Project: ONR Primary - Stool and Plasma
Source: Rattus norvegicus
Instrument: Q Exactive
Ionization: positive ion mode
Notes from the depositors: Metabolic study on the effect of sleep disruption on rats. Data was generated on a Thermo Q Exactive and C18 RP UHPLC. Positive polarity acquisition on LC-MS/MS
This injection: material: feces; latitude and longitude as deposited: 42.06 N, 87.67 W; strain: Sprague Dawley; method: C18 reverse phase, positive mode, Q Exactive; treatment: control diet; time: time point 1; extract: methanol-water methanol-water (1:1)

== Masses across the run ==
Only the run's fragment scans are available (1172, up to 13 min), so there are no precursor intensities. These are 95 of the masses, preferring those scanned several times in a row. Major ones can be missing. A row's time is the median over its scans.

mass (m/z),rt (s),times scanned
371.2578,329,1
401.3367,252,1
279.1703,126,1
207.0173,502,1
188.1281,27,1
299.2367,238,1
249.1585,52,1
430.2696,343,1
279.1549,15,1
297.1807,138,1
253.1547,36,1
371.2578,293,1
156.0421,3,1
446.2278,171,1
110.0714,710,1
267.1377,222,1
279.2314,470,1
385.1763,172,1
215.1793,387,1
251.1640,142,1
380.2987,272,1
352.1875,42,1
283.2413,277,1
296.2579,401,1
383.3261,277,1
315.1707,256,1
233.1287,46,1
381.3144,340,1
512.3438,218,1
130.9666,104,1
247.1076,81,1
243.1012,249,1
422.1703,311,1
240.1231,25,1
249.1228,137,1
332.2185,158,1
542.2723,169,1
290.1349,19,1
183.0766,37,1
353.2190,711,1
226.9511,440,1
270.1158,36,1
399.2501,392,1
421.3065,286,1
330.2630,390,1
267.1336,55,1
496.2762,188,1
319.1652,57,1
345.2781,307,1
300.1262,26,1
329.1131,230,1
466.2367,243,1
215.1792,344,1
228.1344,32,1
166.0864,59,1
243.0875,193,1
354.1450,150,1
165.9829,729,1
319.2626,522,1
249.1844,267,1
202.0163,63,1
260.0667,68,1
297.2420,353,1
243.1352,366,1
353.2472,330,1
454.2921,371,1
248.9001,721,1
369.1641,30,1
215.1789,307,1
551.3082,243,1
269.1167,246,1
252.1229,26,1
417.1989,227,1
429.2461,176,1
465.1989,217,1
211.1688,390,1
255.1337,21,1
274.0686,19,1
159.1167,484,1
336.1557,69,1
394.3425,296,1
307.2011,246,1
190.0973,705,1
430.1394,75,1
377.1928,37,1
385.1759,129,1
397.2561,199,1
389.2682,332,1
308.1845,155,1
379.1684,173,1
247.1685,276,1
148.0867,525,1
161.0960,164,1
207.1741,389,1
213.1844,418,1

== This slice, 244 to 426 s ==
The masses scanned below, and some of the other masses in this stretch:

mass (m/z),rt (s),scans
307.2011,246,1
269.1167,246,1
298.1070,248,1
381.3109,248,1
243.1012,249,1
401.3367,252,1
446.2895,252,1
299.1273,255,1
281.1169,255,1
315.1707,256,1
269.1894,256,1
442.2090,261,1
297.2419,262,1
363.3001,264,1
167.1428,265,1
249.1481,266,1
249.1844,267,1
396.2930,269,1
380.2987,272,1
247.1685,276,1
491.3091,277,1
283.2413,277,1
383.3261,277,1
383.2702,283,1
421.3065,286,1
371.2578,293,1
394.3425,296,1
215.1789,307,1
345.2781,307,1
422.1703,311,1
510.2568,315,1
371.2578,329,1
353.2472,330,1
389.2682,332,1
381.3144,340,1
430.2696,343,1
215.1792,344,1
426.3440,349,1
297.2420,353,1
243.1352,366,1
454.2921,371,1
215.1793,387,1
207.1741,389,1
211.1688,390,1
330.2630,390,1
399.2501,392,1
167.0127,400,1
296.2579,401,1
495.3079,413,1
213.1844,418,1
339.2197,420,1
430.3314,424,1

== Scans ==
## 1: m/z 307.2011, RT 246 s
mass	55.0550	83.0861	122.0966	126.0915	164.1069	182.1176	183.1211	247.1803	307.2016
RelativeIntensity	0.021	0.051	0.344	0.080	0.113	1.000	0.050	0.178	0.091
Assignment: Tentative composition C17H27N2O3+. (p = 0.51).
Peak assignments:
83.0861 = C6H11+
122.0966 = C8H12N+
126.0915 = C7H12NO+
164.1069 = C10H14NO+
182.1176 = C10H16NO2+
247.1803 = C15H23N2O+
307.2016 = C17H27N2O3+ precursor

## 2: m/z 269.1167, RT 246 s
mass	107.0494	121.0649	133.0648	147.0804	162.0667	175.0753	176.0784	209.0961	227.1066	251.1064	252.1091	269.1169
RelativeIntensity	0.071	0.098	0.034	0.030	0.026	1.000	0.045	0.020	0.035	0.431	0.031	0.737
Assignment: Ion formula C17H17O3+; adduct and structure open. (p = 1.00).
Peak assignments:
107.0494 = C7H7O+
121.0649 = C8H9O+
175.0753 = C11H11O2+
251.1064 = C17H15O2+
269.1169 = C17H17O3+ precursor

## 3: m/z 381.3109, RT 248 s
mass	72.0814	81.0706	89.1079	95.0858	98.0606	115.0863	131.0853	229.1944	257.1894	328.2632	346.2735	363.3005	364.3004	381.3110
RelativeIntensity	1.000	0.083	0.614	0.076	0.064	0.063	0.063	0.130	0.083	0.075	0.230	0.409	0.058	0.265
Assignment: Ion C22H41N2O3+, likely [M+H]+ of C22H40N2O3; structure open. (p = 0.81).
Chance of each structure for C22H40N2O3 [M+H]+:
CCCCCC(O)C=CC1CCC(=O)C1CCCCC(=O)NCCCCN (in silico), p=11%
other, p=89%
Peak assignments:
72.0814 = C4H10N+
81.0706 = C6H9+
89.1079 = C4H13N2+
95.0858 = C7H11+
98.0606 = C5H8NO+
115.0863 = C5H11N2O+
131.0853 = C10H11+
328.2632 = C22H34NO+
346.2735 = C22H36NO2+
363.3005 = C22H39N2O2+
381.3110 = C22H41N2O3+ precursor

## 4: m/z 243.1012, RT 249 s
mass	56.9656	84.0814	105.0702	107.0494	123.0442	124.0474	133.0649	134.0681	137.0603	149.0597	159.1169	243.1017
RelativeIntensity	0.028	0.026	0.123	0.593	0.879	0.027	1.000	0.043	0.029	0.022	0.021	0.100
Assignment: Putatively Equol (C15H14O3, [M+H]+): Oc1ccc(C2COc3cc(O)ccc3C2)cc1.
Peak assignments:
105.0702 = C8H9+
107.0494 = C7H7O+ hydroxybenzyl
123.0442 = C7H7O2+
133.0649 = C9H9O+
137.0603 = C8H9O2+
149.0597 = C9H9O2+ from *C1COc2cc(O)ccc2C1
243.1017 = C15H15O3+ precursor

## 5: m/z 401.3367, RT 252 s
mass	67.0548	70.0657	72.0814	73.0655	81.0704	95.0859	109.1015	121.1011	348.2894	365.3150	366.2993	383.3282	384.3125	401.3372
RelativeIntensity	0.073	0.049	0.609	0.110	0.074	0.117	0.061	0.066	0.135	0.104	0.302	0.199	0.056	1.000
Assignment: Ion C22H45N2O4+, likely [M+H]+ of C22H44N2O4; structure open. (p = 0.95).
Peak assignments:
67.0548 = C5H7+
70.0657 = C4H8N+
72.0814 = C4H10N+
73.0655 = C4H9O+
81.0704 = C6H9+
95.0859 = C7H11+
109.1015 = C8H13+
121.1011 = C9H13+
348.2894 = C22H38NO2+
383.3282 = C22H43N2O3+
384.3125 = C22H42NO4+
401.3372 = C22H45N2O4+ precursor

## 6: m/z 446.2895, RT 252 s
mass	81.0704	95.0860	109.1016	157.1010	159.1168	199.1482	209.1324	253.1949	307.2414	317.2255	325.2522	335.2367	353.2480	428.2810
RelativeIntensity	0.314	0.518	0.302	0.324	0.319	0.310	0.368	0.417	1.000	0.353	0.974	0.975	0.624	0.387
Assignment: Ion formula C26H40NO5+; adduct and structure open. (p = 0.99). Likely class: Steroids and steroid derivatives.
Peak assignments:
81.0704 = C6H9+
95.0860 = C7H11+
109.1016 = C8H13+
157.1010 = C12H13+
159.1168 = C12H15+
199.1482 = C15H19+
209.1324 = C16H17+
253.1949 = C19H25+
307.2414 = C23H31+
325.2522 = C23H33O+
335.2367 = C24H31O+
353.2480 = C24H33O2+
428.2810 = C26H38NO4+

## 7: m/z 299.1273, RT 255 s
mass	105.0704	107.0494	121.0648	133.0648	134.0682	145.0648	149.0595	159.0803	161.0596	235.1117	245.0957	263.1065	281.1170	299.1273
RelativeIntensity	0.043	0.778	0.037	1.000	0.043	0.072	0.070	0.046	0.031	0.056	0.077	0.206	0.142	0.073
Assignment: C18H18O4, seen as [M+H]+. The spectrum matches Enterolactone, C(c1cccc(O)c1)C1C(=O)OCC1Cc1cccc(O)c1 (MSI level 2).
Peak assignments:
105.0704 = C8H9+
107.0494 = C7H7O+ from *Cc1cccc(O)c1
121.0648 = C8H9O+
133.0648 = C9H9O+
145.0648 = C10H9O+
149.0595 = C9H9O2+
159.0803 = C11H11O+
161.0596 = C10H9O2+
235.1117 = C17H15O+
245.0957 = C18H13O+
263.1065 = C18H15O2+
281.1170 = C18H17O3+
299.1273 = C18H19O4+ precursor

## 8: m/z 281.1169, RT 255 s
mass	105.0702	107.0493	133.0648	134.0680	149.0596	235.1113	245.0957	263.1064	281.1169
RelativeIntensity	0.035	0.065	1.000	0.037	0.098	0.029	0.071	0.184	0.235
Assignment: Comes out with scan 7, and together they fit one molecule, C18H18O4, as [M+H]+ there and [M+H-H2O]+ here. So this ion is probably C18H17O3+.
Peak assignments:
107.0493 = C7H7O+
133.0648 = C9H9O+
149.0596 = C9H9O2+
245.0957 = C18H13O+
263.1064 = C18H15O2+
281.1169 = C18H17O3+ precursor

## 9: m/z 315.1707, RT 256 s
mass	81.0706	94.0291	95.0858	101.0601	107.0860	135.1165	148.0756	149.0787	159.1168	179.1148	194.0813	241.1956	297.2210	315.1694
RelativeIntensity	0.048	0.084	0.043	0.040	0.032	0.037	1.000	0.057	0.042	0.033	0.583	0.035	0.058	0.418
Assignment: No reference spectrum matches. Tentative formulas, best first: C18H23N2O3+, score 0.50. Top candidate: [M+H]+ of C18H22N2O3. Assuming C18H23N2O3+: fragments: 194.0813 C10H12NO3+, 159.1168 C12H15+, 148.0756 C9H10NO+, 95.0858 C7H11+, 94.0291 C5H4NO+, 81.0706 C6H9+.

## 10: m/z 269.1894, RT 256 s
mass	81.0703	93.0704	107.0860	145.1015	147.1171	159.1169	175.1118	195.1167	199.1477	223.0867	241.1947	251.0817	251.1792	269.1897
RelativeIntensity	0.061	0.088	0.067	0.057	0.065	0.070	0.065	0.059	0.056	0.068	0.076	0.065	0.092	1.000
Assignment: Ion formula C19H25O+; adduct and structure open. (p = 1.00).
Peak assignments:
81.0703 = C6H9+
93.0704 = C7H9+
107.0860 = C8H11+
145.1015 = C11H13+
147.1171 = C11H15+
159.1169 = C12H15+
175.1118 = C12H15O+
195.1167 = C15H15+
199.1477 = C15H19+
241.1947 = C18H25+
251.1792 = C19H23+
269.1897 = C19H25O+ precursor

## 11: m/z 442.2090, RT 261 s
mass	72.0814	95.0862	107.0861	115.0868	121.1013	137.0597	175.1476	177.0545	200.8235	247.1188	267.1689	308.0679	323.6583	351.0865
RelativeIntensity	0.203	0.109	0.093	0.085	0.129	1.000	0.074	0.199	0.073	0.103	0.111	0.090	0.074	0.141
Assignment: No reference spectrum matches. Formula: undetermined. Fragments with one fitting formula: 121.1013 C9H13+, 115.0868 C5H11N2O+, 107.0861 C8H11+, 95.0862 C7H11+, 72.0814 C4H10N+.

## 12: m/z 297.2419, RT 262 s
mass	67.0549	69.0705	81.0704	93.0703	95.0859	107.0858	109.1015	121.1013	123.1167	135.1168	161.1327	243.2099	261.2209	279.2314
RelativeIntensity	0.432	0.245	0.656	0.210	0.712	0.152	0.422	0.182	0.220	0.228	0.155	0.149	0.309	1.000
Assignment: Ion formula C18H33O3+; adduct and structure open. (p = 1.00).
Peak assignments:
67.0549 = C5H7+
69.0705 = C5H9+
81.0704 = C6H9+
93.0703 = C7H9+
95.0859 = C7H11+
107.0858 = C8H11+
109.1015 = C8H13+
121.1013 = C9H13+
123.1167 = C9H15+
135.1168 = C10H15+
161.1327 = C12H17+
261.2209 = C18H29O+
279.2314 = C18H31O2+

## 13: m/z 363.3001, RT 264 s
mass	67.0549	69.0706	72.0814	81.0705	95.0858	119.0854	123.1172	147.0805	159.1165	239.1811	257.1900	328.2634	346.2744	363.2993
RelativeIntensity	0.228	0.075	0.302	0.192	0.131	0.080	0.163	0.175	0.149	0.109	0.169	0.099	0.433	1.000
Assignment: Ion C22H39N2O2+, likely [M+H]+ of C22H38N2O2; structure open. (p = 0.76).
Peak assignments:
67.0549 = C5H7+
69.0706 = C5H9+
72.0814 = C4H10N+
81.0705 = C6H9+
95.0858 = C7H11+
119.0854 = C9H11+
123.1172 = C9H15+
147.0805 = C10H11O+
159.1165 = C12H15+
328.2634 = C22H34NO+
346.2744 = C22H36NO2+
363.2993 = C22H39N2O2+ precursor

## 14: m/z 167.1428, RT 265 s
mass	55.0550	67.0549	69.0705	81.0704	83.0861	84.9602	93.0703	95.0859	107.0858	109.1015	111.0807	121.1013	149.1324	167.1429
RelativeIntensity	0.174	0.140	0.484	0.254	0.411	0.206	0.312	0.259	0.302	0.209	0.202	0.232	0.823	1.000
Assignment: Ion formula C11H19O+; adduct and structure open. (p = 1.00).
Peak assignments:
55.0550 = C4H7+
67.0549 = C5H7+
69.0705 = C5H9+
81.0704 = C6H9+
83.0861 = C6H11+
93.0703 = C7H9+
95.0859 = C7H11+
107.0858 = C8H11+
109.1015 = C8H13+
111.0807 = C7H11O+
121.1013 = C9H13+
149.1324 = C11H17+
167.1429 = C11H19O+ precursor

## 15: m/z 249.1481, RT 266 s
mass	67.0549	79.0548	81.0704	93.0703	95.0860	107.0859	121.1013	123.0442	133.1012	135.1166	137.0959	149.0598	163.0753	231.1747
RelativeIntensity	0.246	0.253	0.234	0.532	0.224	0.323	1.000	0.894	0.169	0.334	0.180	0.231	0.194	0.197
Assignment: Ion formula C15H21O3+; adduct and structure open. (p = 1.00).
Peak assignments:
67.0549 = C5H7+
79.0548 = C6H7+
81.0704 = C6H9+
93.0703 = C7H9+
95.0860 = C7H11+
107.0859 = C8H11+
121.1013 = C9H13+
123.0442 = C7H7O2+
133.1012 = C10H13+
135.1166 = C10H15+
137.0959 = C9H13O+
149.0598 = C9H9O2+
163.0753 = C10H11O2+

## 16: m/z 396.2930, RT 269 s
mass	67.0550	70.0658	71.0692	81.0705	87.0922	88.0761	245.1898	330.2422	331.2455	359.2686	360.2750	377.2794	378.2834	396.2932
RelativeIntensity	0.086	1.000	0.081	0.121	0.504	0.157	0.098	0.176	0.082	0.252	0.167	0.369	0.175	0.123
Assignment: Tentative composition C22H39N2O4+. The selected precursor is its M+1 isotope peak. (p = 0.86)

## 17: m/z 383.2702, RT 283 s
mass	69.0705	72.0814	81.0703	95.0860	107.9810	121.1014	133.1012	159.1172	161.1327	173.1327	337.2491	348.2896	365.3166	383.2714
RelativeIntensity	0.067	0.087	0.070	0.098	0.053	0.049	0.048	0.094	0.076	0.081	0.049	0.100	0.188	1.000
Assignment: Tentative composition C27H36Na+. Another ion of the same compound would help confirm this. (p = 0.79).
Peak assignments:
69.0705 = C5H9+
81.0703 = C6H9+
95.0860 = C7H11+
121.1014 = C9H13+
133.1012 = C10H13+
159.1172 = C12H15+
161.1327 = C12H17+
173.1327 = C13H17+
383.2714 = C27H36Na+ precursor

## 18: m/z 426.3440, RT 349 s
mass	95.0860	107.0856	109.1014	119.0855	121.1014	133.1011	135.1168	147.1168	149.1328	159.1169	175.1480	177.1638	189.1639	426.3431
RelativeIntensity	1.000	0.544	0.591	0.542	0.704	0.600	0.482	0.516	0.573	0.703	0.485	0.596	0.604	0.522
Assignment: Tentative composition C29H45O2+. The selected precursor is its M+1 isotope peak. (p = 0.67)

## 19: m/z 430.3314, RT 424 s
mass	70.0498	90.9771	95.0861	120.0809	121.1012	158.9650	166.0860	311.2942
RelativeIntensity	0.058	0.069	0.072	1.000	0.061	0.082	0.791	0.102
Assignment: Tentatively the lipid FA 18:1 amide of phenylalanine (C27H43NO3, [M+H]+). (p = 0.53).
Peak assignments:
95.0861 = C7H11+
120.0809 = C8H10N+
121.1012 = C9H13+
166.0860 = C9H12NO2+
311.2942 = C20H39O2+

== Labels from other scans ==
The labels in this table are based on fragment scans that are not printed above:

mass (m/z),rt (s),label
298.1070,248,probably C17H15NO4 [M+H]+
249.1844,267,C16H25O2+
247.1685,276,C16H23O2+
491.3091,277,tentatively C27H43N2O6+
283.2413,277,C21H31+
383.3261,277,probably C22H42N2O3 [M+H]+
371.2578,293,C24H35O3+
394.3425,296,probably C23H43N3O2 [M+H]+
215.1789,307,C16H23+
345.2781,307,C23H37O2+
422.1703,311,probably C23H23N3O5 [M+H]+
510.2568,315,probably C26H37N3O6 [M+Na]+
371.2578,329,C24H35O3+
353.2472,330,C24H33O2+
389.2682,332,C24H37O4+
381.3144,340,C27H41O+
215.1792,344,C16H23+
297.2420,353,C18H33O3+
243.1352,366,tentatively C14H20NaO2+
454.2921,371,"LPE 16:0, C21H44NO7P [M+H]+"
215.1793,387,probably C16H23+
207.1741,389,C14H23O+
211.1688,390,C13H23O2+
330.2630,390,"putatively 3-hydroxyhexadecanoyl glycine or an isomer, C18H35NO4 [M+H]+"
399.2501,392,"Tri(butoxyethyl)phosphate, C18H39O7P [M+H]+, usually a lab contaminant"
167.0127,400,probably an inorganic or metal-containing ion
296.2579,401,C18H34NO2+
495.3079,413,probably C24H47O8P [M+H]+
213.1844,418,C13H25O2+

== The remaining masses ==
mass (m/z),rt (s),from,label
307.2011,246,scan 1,tentatively C17H27N2O3+
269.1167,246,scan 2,C17H17O3+
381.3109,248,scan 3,probably C22H40N2O3 [M+H]+
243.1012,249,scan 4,"putatively Equol, C15H14O3 [M+H]+"
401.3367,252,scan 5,probably C22H44N2O4 [M+H]+
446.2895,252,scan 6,C26H40NO5+
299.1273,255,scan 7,"putatively Enterolactone, C18H18O4 [M+H]+"
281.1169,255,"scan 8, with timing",probably [M+H-H2O]+ of the molecule that gives 299.1273 (putatively Enterolactone)
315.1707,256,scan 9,no label
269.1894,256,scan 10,C19H25O+
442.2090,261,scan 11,no label
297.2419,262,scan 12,C18H33O3+
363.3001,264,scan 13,probably C22H38N2O2 [M+H]+
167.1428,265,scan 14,C11H19O+
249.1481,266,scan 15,C15H21O3+
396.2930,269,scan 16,perhaps an isotope peak of C22H39N2O4+
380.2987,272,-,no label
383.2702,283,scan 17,tentatively C27H36Na+
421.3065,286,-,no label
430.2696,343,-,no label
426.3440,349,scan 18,perhaps an isotope peak of C29H45O2+
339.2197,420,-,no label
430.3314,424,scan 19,"tentatively FA 18:1 amide of phenylalanine, C27H43NO3 [M+H]+"

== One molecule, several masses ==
- At 255 s, 2 masses probably come from one molecule, putatively Enterolactone (C18H18O4): 299.1273 [M+H]+ and 281.1169 [M+H-H2O]+.